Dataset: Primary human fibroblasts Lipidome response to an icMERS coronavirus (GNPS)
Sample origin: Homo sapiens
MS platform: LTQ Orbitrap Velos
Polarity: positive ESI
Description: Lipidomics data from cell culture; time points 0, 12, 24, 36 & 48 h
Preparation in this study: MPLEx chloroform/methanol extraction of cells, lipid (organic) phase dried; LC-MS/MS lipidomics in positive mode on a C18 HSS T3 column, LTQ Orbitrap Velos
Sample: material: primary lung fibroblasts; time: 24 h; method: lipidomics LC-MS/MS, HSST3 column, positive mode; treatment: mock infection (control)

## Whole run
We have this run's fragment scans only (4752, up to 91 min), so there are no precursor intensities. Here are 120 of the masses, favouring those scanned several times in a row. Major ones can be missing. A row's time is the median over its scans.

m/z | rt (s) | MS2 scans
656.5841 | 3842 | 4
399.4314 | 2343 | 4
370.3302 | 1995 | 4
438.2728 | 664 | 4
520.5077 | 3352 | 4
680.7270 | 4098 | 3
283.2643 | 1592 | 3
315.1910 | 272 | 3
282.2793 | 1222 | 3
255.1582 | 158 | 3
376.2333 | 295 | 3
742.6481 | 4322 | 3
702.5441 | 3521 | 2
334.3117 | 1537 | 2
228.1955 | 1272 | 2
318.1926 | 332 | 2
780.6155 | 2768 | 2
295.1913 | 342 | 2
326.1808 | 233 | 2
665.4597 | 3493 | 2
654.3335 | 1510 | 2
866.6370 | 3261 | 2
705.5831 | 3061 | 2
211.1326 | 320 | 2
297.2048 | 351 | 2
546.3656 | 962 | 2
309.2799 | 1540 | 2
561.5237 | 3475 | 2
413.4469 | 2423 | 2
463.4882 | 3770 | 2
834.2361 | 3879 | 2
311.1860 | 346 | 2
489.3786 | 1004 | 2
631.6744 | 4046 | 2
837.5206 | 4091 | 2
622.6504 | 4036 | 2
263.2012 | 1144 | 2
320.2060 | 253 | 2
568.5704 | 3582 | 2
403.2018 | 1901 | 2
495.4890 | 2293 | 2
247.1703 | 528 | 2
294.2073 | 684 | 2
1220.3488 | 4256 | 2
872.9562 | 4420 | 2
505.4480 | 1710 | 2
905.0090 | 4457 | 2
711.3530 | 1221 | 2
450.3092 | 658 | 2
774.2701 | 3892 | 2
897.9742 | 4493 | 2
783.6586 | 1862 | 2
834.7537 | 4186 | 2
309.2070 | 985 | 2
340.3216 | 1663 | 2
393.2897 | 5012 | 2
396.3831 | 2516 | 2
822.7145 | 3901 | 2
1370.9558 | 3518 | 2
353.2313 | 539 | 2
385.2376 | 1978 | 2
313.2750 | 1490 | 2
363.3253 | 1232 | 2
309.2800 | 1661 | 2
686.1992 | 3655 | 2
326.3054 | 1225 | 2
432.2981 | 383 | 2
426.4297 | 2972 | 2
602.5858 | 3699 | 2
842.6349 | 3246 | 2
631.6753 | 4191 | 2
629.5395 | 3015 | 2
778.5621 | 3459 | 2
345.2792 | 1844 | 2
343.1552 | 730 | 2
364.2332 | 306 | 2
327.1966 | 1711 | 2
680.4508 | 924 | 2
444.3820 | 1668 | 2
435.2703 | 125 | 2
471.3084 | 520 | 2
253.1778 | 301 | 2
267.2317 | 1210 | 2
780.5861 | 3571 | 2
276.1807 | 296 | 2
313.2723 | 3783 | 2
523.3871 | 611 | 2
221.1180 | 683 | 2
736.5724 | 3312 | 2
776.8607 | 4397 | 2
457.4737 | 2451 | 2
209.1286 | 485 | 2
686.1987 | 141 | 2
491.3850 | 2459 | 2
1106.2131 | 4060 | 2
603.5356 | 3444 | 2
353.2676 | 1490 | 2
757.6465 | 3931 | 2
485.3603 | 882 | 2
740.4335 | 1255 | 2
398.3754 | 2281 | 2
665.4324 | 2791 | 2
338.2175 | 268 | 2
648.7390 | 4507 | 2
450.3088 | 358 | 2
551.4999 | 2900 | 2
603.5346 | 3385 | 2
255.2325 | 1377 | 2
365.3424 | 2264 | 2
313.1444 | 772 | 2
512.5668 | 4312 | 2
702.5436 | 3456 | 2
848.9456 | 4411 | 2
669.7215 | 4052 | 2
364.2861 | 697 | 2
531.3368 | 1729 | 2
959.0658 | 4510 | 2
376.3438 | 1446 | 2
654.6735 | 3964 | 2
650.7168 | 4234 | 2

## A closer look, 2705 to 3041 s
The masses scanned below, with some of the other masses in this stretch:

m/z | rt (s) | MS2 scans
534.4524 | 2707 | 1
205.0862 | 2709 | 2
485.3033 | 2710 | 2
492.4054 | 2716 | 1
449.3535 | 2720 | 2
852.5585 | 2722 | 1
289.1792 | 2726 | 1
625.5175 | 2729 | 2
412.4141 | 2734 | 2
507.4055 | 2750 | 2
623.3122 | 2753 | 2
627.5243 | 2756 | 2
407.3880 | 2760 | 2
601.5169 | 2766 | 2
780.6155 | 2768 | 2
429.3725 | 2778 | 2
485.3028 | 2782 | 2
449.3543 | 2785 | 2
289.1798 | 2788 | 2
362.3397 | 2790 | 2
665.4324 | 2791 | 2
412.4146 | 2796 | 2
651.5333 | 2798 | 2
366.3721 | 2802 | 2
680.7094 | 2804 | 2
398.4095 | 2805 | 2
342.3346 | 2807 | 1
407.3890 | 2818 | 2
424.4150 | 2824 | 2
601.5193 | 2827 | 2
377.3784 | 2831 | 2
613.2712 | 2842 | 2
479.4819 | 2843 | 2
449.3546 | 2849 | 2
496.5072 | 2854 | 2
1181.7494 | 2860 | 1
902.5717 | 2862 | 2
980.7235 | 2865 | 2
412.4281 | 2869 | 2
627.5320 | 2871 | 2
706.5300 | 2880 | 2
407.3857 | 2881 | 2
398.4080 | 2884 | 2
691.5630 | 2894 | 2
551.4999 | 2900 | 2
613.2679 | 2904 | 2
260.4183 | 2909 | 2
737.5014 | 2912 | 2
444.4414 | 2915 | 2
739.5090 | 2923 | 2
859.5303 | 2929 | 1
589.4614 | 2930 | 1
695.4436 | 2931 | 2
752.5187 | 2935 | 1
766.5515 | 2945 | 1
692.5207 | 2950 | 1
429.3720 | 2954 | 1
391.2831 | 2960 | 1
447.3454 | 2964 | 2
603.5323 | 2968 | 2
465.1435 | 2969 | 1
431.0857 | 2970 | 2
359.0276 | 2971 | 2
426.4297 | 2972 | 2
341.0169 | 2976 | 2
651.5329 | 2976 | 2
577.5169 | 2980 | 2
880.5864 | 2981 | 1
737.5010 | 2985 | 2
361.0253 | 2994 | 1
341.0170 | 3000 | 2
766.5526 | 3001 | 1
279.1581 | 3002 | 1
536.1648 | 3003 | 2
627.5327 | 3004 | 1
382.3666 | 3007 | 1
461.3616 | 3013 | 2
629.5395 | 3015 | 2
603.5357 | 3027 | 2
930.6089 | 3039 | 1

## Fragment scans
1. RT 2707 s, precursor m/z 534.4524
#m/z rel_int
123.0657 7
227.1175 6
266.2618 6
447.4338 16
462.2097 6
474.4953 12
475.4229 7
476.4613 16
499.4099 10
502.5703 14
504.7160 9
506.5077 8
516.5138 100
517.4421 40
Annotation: Ion formula probably C33H60NO4+. This scan alone may not settle the call. Some main peaks are unassigned, so the spectrum may be mixed.

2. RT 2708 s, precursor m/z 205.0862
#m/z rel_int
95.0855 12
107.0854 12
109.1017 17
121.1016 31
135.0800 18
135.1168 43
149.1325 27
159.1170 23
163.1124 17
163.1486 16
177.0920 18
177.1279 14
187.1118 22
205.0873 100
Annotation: Composition C12H13O3+; not identified further. This scan alone may not settle the call.

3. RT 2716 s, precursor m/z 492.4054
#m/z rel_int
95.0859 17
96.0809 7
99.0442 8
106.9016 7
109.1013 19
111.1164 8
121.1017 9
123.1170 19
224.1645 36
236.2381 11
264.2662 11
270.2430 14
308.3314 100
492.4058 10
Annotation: Ion formula probably C30H54NO4+. This spectrum alone may not be enough to confirm it.
Peak assignments: m/z 95.0859 C7H11+ | m/z 99.0442 C5H7O2+ | m/z 109.1013 C8H13+ | m/z 111.1164 C8H15+ | m/z 121.1017 C9H13+ | m/z 123.1170 C9H15+ | m/z 224.1645 C13H22NO2+ | m/z 236.2381 C16H30N+ | m/z 270.2430 C16H32NO2+ | m/z 308.3314 C21H42N+ | m/z 492.4058 C30H54NO4+ (precursor)

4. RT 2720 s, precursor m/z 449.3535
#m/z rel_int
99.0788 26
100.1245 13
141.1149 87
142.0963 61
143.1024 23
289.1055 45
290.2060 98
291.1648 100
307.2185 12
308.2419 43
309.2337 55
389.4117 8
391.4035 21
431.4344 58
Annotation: Ranked ion formulas (unconfirmed): C30H45N2O+ 0.13.

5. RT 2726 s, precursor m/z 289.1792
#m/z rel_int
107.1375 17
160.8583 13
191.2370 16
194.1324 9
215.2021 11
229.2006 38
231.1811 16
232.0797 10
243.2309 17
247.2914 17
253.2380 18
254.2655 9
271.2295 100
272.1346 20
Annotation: Ion formula probably C18H25O3+. This scan alone may not settle the call. Some main peaks are unassigned, so the spectrum may be mixed.

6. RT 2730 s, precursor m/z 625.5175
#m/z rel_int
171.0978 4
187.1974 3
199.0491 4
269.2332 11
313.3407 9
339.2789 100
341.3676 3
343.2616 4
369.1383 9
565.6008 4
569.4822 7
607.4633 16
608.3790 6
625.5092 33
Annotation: Composition C41H69O4+; not identified further. This scan alone may not settle the call. Some main peaks are unassigned, so the spectrum may be mixed.

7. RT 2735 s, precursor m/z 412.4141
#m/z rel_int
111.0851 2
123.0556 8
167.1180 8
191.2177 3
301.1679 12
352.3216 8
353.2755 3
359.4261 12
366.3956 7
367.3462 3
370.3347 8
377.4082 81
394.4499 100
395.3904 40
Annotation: Ion formula probably C26H54NO2+. This scan alone may not settle the call. Some main peaks are unassigned, so the spectrum may be mixed.

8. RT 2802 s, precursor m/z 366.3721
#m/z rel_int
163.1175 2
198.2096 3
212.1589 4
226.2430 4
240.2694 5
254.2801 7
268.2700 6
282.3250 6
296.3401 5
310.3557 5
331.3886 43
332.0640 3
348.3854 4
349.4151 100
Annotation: Composition C24H48NO+; not identified further. This scan alone may not settle the call. Some main peaks are unassigned, so the spectrum may be mixed.

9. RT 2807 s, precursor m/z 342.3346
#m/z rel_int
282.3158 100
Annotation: Ion formula probably C21H44NO2+.
Chance of each structure for C21H43NO2 [M+H]+: 3-(octadecylamino)propanoic acid, CCCCCCCCCCCCCCCCCCNCCC(=O)O 0.20 | none of these 0.80
Peak assignments: m/z 282.3158 C19H40N+

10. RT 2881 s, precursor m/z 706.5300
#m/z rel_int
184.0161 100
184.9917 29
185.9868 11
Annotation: Ranked ion formulas (unconfirmed): C38H78NO6P2+ 0.23.

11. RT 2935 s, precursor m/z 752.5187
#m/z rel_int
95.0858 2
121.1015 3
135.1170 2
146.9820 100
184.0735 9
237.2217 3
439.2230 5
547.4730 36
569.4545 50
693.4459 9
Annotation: Composition C40H76NNaO8P+; not identified further. Class: Glycerophospholipids.
Peak assignments: m/z 146.9820 C2H5NaO4P+ | m/z 439.2230 C21H37NaO6P+ | m/z 693.4459 C37H67NaO8P+

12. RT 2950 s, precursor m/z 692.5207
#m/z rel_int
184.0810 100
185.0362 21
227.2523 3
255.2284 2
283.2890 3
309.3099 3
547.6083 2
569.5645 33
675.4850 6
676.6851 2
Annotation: Ion formula probably C37H75NO8P+. This scan alone may not settle the call.

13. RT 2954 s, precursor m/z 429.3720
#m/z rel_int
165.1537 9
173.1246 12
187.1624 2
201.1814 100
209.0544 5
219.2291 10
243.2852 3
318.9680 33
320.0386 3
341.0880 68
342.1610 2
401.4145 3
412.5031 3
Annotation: Ion formula probably C27H50NaO2+. Another ion of the same compound would help confirm this. Some main peaks are unassigned, so the spectrum may be mixed.

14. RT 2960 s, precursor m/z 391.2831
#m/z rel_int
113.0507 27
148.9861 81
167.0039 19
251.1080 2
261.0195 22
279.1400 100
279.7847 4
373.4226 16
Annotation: Ion formula probably C24H39O4+. This scan alone may not settle the call. Some main peaks are unassigned, so the spectrum may be mixed.

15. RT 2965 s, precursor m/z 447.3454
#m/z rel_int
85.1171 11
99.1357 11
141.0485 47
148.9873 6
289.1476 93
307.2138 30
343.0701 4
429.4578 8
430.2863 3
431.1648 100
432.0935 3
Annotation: Ion formula probably C28H47O4+. This scan alone may not settle the call. Some main peaks are unassigned, so the spectrum may be mixed.

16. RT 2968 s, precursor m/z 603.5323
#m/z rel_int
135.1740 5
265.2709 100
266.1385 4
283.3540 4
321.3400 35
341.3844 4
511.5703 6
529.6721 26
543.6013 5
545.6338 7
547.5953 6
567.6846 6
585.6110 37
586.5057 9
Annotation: Ion formula probably C39H71O4+. This scan alone may not settle the call.

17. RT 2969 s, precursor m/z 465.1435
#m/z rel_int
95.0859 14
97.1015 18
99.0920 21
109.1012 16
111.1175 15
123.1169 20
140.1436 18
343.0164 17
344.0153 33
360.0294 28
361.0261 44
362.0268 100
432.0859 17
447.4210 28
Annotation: Fragments with one fitting formula: 140.1436 C9H18N+, 123.1169 C9H15+, 111.1175 C8H15+, 109.1012 C8H13+, 99.0920 C5H11N2+, 97.1015 C7H13+, 95.0859 C7H11+.

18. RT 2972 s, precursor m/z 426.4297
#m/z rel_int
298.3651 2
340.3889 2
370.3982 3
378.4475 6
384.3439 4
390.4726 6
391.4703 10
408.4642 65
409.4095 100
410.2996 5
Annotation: Ion formula probably C27H56NO2+. This scan alone may not settle the call.

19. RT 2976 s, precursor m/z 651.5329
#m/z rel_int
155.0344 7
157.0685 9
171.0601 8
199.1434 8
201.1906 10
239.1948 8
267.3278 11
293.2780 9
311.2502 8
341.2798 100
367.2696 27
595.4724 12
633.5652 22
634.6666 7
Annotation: Composition C43H71O4+; not identified further. This scan alone may not settle the call. Some main peaks are unassigned, so the spectrum may be mixed.

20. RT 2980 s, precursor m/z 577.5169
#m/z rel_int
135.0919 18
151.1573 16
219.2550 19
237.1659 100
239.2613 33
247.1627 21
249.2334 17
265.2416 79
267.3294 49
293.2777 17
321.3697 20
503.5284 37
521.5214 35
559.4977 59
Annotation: Composition C37H69O4+; not identified further. This scan alone may not settle the call.

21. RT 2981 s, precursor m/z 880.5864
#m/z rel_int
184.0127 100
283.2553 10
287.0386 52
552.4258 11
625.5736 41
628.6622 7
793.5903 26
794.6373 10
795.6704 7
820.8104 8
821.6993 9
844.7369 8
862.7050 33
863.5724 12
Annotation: Probably PI 36:2, C45H83O13P, as [M+NH4]+. Another ion of the same compound would help confirm this.
Peak assignments: m/z 287.0386 C11H11O9+ | m/z 552.4258 C32H58NO6+ | m/z 863.5724 C45H84O13P+

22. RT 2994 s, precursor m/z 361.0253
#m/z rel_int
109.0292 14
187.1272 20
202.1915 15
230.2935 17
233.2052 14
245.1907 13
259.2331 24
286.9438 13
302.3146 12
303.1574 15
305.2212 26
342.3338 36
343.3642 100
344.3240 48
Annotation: No confident match or formula.

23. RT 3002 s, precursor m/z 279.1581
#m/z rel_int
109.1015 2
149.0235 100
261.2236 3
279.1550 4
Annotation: Tentatively Dibutyl phthalate, CCCCOC(=O)c1ccccc1C(=O)OCCCC or a related isomer (C16H22O4, [M+H]+). Class: Benzene and substituted derivatives.
Peak assignments: m/z 149.0235 C8H5O3+

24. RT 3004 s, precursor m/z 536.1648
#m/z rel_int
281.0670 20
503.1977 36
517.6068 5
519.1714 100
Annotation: Likely siloxane background ion. This scan alone may not settle the call.

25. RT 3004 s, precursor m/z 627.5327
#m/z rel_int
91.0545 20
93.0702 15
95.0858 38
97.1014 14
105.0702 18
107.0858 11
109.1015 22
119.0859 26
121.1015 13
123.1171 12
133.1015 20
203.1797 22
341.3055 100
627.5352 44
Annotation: Ion formula probably C41H71O4+.
Peak assignments: m/z 91.0545 C7H7+ | m/z 93.0702 C7H9+ | m/z 95.0858 C7H11+ | m/z 97.1014 C7H13+ | m/z 105.0702 C8H9+ | m/z 107.0858 C8H11+ | m/z 109.1015 C8H13+ | m/z 119.0859 C9H11+ | m/z 121.1015 C9H13+ | m/z 123.1171 C9H15+ | m/z 133.1015 C10H13+ | m/z 203.1797 C15H23+ | m/z 341.3055 C21H41O3+ | m/z 627.5352 C41H71O4+ (precursor)

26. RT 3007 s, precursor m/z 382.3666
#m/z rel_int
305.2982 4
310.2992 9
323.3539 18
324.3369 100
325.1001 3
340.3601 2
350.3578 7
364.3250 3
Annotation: Ion formula probably C24H48NO2+.

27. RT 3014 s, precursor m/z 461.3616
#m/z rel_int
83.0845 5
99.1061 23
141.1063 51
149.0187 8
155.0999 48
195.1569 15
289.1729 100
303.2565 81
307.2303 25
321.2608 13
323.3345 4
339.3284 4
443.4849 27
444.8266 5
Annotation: Ion formula probably C29H49O4+. This scan alone may not settle the call. Some main peaks are unassigned, so the spectrum may be mixed.

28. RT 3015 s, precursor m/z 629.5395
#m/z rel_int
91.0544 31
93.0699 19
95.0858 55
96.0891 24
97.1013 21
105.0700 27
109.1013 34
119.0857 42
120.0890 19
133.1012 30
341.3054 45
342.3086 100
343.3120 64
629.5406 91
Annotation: Fragments with one fitting formula: 133.1012 C10H13+, 119.0857 C9H11+, 109.1013 C8H13+, 105.0700 C8H9+, 97.1013 C7H13+, 95.0858 C7H11+, 93.0699 C7H9+, 91.0544 C7H7+. Commonly read as 91.0544 (benzyl or tropylium), though other structures fit.

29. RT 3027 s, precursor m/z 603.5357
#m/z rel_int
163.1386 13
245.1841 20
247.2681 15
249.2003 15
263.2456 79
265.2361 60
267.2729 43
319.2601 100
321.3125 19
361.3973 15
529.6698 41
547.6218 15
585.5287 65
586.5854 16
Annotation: Ion formula probably C39H71O4+.

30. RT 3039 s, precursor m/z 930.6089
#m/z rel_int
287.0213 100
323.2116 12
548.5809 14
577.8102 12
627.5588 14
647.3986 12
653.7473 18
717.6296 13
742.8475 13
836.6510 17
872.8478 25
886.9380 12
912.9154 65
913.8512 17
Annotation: Ion formula probably C49H89NO13P+.

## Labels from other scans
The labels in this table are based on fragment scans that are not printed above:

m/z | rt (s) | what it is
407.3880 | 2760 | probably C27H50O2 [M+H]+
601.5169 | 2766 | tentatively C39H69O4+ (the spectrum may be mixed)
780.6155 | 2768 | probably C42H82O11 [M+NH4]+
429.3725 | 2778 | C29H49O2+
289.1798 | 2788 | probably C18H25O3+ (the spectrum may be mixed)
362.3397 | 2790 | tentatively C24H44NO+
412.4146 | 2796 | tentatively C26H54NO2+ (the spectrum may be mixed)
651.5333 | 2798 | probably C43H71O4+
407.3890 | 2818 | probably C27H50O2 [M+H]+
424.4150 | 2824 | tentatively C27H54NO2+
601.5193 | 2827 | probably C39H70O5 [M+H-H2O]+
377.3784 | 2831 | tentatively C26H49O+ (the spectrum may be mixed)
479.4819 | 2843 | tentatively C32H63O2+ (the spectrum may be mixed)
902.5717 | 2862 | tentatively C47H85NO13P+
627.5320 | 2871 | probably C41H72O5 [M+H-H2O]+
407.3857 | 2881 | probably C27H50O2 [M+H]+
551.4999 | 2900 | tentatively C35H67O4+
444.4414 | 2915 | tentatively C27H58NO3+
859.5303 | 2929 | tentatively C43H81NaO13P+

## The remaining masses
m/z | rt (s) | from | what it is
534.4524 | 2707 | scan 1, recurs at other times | tentatively C33H60NO4+ (the spectrum may be mixed) (perhaps background, or a peak's tail)
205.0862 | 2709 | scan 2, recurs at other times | probably C12H13O3+ (perhaps background, or a peak's tail)
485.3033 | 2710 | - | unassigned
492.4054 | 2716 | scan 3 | tentatively C30H54NO4+
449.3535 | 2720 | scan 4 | unassigned
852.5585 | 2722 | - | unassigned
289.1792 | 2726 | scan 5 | tentatively C18H25O3+ (the spectrum may be mixed)
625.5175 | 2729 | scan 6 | probably C41H69O4+ (the spectrum may be mixed)
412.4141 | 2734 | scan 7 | tentatively C26H54NO2+ (the spectrum may be mixed)
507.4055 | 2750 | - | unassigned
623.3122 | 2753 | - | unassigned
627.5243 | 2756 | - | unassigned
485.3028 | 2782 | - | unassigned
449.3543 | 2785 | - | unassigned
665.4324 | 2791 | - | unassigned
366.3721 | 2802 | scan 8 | probably C24H48NO+ (the spectrum may be mixed)
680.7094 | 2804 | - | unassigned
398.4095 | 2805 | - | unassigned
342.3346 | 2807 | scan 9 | tentatively C21H44NO2+
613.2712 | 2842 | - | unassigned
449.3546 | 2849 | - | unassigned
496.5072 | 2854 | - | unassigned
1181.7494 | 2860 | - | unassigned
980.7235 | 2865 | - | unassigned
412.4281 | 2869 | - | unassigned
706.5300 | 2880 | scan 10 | unassigned
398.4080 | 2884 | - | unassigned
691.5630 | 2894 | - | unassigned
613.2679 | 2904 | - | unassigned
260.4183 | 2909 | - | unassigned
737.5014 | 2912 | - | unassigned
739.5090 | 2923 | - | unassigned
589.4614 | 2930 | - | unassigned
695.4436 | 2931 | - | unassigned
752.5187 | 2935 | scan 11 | C40H76NNaO8P+
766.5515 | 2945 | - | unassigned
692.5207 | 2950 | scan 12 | tentatively C37H75NO8P+
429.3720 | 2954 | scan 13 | tentatively C27H50NaO2+ (the spectrum may be mixed)
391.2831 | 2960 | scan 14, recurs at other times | tentatively C24H39O4+ (the spectrum may be mixed) (perhaps background, or a peak's tail)
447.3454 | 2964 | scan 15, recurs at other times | tentatively C28H47O4+ (the spectrum may be mixed) (perhaps background, or a peak's tail)
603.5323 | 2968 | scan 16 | tentatively C39H71O4+
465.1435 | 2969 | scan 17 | unassigned
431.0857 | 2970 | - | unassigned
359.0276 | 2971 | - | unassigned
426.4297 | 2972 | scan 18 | tentatively C27H56NO2+
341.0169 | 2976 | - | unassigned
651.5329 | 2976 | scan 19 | probably C43H71O4+ (the spectrum may be mixed)
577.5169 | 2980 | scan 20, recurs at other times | probably C37H69O4+ (perhaps background, or a peak's tail)
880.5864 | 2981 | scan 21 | likely PI 36:2, C45H83O13P [M+NH4]+
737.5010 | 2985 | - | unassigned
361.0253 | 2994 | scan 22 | unassigned
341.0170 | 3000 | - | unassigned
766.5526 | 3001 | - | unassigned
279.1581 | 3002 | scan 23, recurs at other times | tentatively Dibutyl phthalate or an isomer, C16H22O4 [M+H]+, usually a lab contaminant (perhaps background, or a peak's tail)
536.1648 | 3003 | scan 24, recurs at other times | probably a siloxane background ion (perhaps background, or a peak's tail)
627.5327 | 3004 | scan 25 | tentatively C41H71O4+
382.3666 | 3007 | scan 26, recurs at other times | tentatively C24H48NO2+ (perhaps background, or a peak's tail)
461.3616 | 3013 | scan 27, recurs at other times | tentatively C29H49O4+ (the spectrum may be mixed) (perhaps background, or a peak's tail)
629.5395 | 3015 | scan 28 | unassigned
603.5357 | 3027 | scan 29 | tentatively C39H71O4+
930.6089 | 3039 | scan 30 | tentatively C49H89NO13P+